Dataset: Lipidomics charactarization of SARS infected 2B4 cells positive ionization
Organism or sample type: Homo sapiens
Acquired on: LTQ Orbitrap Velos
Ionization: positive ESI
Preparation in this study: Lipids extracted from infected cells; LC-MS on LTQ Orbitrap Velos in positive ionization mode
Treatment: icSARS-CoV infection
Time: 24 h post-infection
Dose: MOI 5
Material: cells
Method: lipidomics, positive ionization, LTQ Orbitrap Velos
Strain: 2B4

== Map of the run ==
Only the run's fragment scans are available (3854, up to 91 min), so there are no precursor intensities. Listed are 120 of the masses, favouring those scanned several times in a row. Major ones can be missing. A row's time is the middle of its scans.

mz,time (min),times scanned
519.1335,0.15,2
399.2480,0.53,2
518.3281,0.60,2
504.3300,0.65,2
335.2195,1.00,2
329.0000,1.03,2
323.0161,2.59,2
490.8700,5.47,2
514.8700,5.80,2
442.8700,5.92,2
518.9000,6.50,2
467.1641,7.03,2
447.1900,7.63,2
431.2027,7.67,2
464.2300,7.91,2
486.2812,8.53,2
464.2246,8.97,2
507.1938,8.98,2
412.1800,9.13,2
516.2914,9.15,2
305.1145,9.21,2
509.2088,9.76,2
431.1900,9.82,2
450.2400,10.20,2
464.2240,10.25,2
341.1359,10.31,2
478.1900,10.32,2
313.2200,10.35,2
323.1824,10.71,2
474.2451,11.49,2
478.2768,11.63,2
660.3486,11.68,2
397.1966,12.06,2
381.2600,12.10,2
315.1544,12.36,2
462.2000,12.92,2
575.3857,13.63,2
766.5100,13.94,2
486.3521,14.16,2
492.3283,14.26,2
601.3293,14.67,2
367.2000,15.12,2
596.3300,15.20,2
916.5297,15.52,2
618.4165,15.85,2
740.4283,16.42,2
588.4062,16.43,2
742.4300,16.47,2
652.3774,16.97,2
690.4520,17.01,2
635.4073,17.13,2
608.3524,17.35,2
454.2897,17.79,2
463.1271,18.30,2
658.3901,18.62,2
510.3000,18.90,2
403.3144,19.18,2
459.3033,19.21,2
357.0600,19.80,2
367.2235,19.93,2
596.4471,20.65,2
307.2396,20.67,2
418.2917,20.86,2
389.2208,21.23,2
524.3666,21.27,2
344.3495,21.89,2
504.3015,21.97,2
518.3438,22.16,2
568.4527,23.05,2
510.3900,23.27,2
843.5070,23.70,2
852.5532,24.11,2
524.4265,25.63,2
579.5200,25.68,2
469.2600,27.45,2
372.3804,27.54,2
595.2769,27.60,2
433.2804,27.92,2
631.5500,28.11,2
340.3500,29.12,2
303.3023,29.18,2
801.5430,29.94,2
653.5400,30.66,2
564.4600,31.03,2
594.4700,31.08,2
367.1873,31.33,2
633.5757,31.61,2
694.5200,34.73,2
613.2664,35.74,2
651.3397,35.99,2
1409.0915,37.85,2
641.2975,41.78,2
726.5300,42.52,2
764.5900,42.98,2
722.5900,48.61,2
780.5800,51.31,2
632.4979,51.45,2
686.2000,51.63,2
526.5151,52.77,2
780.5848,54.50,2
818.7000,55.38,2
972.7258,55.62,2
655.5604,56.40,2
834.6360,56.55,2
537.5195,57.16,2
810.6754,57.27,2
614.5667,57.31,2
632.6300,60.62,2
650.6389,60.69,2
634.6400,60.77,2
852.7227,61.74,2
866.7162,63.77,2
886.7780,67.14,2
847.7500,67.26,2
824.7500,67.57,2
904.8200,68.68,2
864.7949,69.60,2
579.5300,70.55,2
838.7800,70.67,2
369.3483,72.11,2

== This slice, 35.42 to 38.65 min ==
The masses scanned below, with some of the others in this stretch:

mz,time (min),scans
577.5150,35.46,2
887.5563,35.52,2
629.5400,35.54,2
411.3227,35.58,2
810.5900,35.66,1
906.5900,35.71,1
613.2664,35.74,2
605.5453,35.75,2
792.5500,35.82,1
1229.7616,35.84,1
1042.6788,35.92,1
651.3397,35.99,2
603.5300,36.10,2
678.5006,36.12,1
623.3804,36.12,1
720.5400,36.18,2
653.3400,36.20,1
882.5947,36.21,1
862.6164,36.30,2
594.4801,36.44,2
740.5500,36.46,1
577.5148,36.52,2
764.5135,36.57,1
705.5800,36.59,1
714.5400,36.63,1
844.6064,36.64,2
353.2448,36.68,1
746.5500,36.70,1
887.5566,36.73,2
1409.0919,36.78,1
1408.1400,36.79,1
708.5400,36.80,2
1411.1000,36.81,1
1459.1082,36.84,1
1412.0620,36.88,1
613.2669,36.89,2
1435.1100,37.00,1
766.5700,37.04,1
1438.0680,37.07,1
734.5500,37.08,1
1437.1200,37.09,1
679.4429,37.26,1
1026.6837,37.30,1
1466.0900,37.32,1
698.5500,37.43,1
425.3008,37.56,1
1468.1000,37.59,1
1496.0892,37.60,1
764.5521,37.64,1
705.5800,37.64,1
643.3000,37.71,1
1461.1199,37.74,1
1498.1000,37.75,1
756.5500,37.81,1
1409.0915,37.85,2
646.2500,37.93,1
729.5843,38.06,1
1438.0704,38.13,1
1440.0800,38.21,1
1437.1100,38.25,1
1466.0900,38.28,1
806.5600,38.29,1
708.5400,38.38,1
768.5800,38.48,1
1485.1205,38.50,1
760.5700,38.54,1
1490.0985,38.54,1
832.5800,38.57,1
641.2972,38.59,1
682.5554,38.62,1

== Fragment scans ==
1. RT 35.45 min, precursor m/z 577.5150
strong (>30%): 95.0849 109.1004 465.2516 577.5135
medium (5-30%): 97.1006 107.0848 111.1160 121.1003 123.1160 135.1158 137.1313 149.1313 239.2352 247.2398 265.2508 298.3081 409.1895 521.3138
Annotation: Best ion formula, uncertain: C37H69O4+. Confidence 0.80.
Peaks:
  577.5135 C37H69O4+ precursor
  265.2508 C18H33O+
  247.2398 C18H31+
  239.2352 C16H31O+
  149.1313 C11H17+
  137.1313 C10H17+
  135.1158 C10H15+
  123.1160 C9H15+
  121.1003 C9H13+
  111.1160 C8H15+
  109.1004 C8H13+
  107.0848 C8H11+
  97.1006 C7H13+
  95.0849 C7H11+

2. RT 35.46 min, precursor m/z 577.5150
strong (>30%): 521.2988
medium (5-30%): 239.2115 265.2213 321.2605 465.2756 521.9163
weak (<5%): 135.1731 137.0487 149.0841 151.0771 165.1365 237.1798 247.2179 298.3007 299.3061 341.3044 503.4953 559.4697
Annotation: Best ion formula, uncertain: C37H69O4+. This scan alone may not settle the call. Some main peaks are unassigned, so the spectrum may be mixed.

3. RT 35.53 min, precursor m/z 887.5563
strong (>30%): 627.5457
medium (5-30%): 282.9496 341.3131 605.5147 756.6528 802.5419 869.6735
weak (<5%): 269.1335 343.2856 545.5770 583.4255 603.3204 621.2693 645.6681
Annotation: Ion C45H85NaO13P+, likely [M+Na]+ of C45H85O13P; structure open. Confidence 0.93. Class: Glycerophospholipids. This scan alone may not settle the call.
Peaks:
  627.5457 C38H76O4P+

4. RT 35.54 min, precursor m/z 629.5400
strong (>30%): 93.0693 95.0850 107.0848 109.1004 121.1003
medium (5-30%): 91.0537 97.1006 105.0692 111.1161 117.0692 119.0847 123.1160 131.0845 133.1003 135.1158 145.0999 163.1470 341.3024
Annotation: Low-mass fragments fit 163.1470 C12H19+, 145.0999 C11H13+, 135.1158 C10H15+, 133.1003 C10H13+, 131.0845 C10H11+, 123.1160 C9H15+, 121.1003 C9H13+, 119.0847 C9H11+, 117.0692 C9H9+, 111.1161 C8H15+, 109.1004 C8H13+, 107.0848 C8H11+, 105.0692 C8H9+, 97.1006 C7H13+, 95.0850 C7H11+, 93.0693 C7H9+, 91.0537 C7H7+. Possible markers: 91.0537 (benzyl or tropylium). No confident formula. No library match.

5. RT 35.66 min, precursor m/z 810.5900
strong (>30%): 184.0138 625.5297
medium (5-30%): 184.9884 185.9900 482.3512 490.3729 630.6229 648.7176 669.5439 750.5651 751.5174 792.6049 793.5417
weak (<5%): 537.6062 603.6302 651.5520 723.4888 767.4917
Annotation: Best ion formula, uncertain: C46H85NO8P+. This scan alone may not settle the call. Confidence 0.61.
Peaks:
  184.0138 C7H7NO3P+

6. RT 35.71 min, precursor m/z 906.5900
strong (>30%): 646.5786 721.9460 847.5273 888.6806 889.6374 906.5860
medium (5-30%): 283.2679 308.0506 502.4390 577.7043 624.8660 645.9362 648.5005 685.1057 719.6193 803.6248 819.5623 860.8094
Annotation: Best ion formula, uncertain: C47H87NO13P+. What was isolated is the M+2 isotope of that ion.

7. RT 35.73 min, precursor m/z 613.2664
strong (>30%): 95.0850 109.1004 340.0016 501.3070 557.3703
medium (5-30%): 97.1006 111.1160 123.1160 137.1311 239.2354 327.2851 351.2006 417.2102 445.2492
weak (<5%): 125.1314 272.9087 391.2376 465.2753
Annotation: Low-mass fragments fit 137.1311 C10H17+, 123.1160 C9H15+, 111.1160 C8H15+, 109.1004 C8H13+, 97.1006 C7H13+, 95.0850 C7H11+. No confident formula. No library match.

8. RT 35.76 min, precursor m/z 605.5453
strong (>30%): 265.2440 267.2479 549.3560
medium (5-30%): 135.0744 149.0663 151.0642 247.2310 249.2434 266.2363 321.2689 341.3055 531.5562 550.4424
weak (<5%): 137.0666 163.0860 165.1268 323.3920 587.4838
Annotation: Best ion formula, uncertain: C39H73O4+.

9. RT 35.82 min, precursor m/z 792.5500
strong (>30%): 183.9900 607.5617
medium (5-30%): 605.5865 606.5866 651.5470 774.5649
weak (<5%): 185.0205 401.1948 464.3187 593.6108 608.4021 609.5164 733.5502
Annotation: Best ion formula, uncertain: C45H79NO8P+.
Peaks:
  607.5617 C39H75O4+
  605.5865 C43H75N+•
  183.9900 C7H5O4P+•

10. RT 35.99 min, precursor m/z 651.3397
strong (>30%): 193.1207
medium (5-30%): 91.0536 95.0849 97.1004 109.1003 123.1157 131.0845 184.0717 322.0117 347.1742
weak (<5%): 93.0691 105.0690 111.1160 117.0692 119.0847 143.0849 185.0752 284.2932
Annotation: Low-mass fragments fit 131.0845 C10H11+, 123.1157 C9H15+, 109.1003 C8H13+, 97.1004 C7H13+, 95.0849 C7H11+, 91.0536 C7H7+. Formula candidates: C28H51N4O13+, score 0.09. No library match.

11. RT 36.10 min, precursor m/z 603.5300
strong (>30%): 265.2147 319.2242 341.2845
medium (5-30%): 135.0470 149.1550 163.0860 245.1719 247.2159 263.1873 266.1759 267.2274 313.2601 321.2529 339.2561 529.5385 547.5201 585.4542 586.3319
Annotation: Best ion formula, uncertain: C39H71O4+.

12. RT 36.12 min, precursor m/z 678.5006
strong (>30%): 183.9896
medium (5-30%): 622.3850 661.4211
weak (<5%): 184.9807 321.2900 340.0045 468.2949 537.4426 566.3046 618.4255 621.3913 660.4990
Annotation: The ion is C36H73NO8P+. This scan alone may not settle the call. Some main peaks are unassigned, so the spectrum may be mixed.

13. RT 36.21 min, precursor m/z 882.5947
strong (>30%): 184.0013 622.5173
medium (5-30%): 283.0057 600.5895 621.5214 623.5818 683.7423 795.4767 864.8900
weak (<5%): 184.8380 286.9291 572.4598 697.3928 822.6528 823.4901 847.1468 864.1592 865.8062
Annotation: A weak lead: PC 44:10, C52H84NO8P, [M+H]+. This scan alone may not settle the call. Confidence 0.66.
Peaks:
  622.5173 C41H68NO3+
  621.5214 C42H69O3+

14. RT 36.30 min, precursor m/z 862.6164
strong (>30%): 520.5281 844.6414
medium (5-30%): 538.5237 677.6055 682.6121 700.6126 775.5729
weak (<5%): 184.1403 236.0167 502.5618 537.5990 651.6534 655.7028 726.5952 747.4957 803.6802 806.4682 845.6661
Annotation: Best ion formula, uncertain: C46H88NO13+. This scan alone may not settle the call. Some main peaks are unassigned, so the spectrum may be mixed.

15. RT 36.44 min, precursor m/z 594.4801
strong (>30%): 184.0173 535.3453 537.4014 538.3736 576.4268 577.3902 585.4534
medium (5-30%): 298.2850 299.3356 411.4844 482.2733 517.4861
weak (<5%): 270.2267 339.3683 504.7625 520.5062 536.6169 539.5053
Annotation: The ion is C32H69NO6P+. This scan alone may not settle the call. Some main peaks are unassigned, so the spectrum may be mixed.

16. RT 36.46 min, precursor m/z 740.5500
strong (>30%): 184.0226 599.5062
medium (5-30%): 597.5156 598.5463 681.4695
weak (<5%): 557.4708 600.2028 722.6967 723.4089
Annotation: Best ion formula, uncertain: C42H79NO7P+. This scan alone may not settle the call.

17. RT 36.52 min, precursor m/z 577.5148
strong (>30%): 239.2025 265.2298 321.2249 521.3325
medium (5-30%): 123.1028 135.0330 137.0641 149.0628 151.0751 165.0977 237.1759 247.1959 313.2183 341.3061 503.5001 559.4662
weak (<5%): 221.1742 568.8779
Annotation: The ion is C37H69O4+. This scan alone may not settle the call.

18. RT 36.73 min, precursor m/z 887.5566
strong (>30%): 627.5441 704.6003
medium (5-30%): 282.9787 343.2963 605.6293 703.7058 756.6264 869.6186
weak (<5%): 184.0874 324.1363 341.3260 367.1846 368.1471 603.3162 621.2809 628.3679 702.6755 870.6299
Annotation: A weak lead: PI 38:4, C47H83O13P, [M+H]+. This scan alone may not settle the call. Confidence 0.69.
Peaks:
  343.2963 C24H39O+

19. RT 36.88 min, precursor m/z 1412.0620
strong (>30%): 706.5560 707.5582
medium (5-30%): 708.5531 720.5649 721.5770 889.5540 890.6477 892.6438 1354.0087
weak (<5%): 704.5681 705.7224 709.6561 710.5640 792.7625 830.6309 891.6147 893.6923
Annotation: Best ion formula, uncertain: C76H153N2O16P2+. Another ion of the same compound would help confirm this. Some main peaks are unassigned, so the spectrum may be mixed.

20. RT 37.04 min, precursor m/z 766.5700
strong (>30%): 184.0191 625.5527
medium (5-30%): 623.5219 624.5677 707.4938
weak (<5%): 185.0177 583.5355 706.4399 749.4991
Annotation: Best ion formula, uncertain: C44H81NO7P+. This scan alone may not settle the call. Confidence 0.67.
Peaks:
  707.4938 C41H72O7P+ (loss of C3H9N)
  625.5527 C42H73O3+
  624.5677 C42H74NO2+

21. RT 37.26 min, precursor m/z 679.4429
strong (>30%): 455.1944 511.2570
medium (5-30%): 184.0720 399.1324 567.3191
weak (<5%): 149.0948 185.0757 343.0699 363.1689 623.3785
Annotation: Ion C42H64O5P+, likely [M+H]+ of C42H63O5P; structure open. Confidence 0.79. Class: Organic phosphoric acids and derivatives.
Peaks:
  567.3191 C34H48O5P+
  511.2570 C30H40O5P+
  455.1944 C26H32O5P+
  399.1324 C22H24O5P+

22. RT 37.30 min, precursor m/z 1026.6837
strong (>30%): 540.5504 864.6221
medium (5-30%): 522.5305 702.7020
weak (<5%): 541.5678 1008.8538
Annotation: Best ion formula, uncertain: C52H100NO18+. This scan alone may not settle the call. Some main peaks are unassigned, so the spectrum may be mixed.

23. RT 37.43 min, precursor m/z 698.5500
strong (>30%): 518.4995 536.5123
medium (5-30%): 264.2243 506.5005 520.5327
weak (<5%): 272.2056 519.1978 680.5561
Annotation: Best ion formula, uncertain: C40H76NO8+. This scan alone may not settle the call. Confidence 0.79.

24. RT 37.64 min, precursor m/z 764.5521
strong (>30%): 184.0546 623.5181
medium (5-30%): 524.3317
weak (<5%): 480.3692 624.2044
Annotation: Best ion formula, uncertain: C44H79NO7P+. Some main peaks are unassigned, so the spectrum may be mixed.

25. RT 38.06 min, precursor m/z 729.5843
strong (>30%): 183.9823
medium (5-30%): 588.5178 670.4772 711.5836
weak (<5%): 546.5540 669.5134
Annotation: Best ion formula, uncertain: C41H82N2O6P+. This scan alone may not settle the call. Some main peaks are unassigned, so the spectrum may be mixed.

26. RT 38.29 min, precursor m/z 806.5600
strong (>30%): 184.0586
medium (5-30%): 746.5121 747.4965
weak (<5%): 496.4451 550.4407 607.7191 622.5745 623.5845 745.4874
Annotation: Best ion formula, uncertain: C46H81NO8P+. Confidence 0.71.
Peaks:
  184.0586 C8H10NO4+

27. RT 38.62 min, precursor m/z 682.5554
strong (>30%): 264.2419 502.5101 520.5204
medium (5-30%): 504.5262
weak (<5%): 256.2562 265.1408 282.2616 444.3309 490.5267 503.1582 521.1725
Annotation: Likely inorganic or metal-containing ion. Confidence 0.80.

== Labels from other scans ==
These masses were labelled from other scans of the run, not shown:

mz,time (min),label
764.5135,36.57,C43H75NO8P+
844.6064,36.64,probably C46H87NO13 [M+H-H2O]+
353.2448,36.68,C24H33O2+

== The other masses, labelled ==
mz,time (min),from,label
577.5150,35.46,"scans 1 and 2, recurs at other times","tentatively C37H69O4+ (perhaps background, or a peak's tail)"
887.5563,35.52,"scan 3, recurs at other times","probably C45H85O13P [M+Na]+ (perhaps background, or a peak's tail)"
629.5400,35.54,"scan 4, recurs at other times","unknown (perhaps background, or a peak's tail)"
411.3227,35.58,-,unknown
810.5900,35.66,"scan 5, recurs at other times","tentatively C46H85NO8P+ (perhaps background, or a peak's tail)"
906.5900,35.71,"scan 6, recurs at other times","perhaps an isotope peak of C47H87NO13P+ (perhaps background, or a peak's tail)"
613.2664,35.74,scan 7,unknown
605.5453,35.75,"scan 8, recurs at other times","tentatively C39H73O4+ (perhaps background, or a peak's tail)"
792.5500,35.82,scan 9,tentatively C45H79NO8P+
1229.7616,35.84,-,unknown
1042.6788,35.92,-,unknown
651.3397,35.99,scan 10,unknown
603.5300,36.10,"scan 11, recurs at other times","tentatively C39H71O4+ (perhaps background, or a peak's tail)"
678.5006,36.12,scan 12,probably C36H73NO8P+ (the spectrum may be mixed)
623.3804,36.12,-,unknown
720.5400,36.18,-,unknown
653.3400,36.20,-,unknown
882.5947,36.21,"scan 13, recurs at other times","tentatively PC 44:10, C52H84NO8P [M+H]+ (perhaps background, or a peak's tail)"
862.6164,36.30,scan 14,tentatively C46H88NO13+ (the spectrum may be mixed)
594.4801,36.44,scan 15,probably C32H69NO6P+ (the spectrum may be mixed)
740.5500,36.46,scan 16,tentatively C42H79NO7P+
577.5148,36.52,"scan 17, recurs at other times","probably C37H69O4+ (perhaps background, or a peak's tail)"
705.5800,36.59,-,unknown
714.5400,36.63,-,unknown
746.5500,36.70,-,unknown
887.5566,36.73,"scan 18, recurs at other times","tentatively PI 38:4, C47H83O13P [M+H]+ (perhaps background, or a peak's tail)"
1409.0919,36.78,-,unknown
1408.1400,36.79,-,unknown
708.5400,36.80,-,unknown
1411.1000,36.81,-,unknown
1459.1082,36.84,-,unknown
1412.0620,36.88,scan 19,tentatively C76H153N2O16P2+ (the spectrum may be mixed)
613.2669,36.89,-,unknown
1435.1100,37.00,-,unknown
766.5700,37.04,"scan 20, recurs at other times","tentatively C44H81NO7P+ (perhaps background, or a peak's tail)"
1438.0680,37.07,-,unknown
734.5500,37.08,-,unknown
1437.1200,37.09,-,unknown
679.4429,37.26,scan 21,probably C42H63O5P [M+H]+
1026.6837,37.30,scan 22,tentatively C52H100NO18+ (the spectrum may be mixed)
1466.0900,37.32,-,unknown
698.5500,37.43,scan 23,tentatively C40H76NO8+
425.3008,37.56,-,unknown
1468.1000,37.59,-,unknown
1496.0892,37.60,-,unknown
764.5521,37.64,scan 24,tentatively C44H79NO7P+ (the spectrum may be mixed)
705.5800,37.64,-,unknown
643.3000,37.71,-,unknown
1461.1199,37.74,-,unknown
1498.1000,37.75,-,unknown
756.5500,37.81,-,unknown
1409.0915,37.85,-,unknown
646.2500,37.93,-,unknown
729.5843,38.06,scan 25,tentatively C41H82N2O6P+ (the spectrum may be mixed)
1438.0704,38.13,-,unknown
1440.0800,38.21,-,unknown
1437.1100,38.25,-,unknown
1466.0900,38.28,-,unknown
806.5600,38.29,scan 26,tentatively C46H81NO8P+
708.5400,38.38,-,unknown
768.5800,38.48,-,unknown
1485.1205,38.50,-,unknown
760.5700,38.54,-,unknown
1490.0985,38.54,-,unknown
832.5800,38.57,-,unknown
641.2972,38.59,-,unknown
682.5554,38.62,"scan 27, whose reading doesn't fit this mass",unknown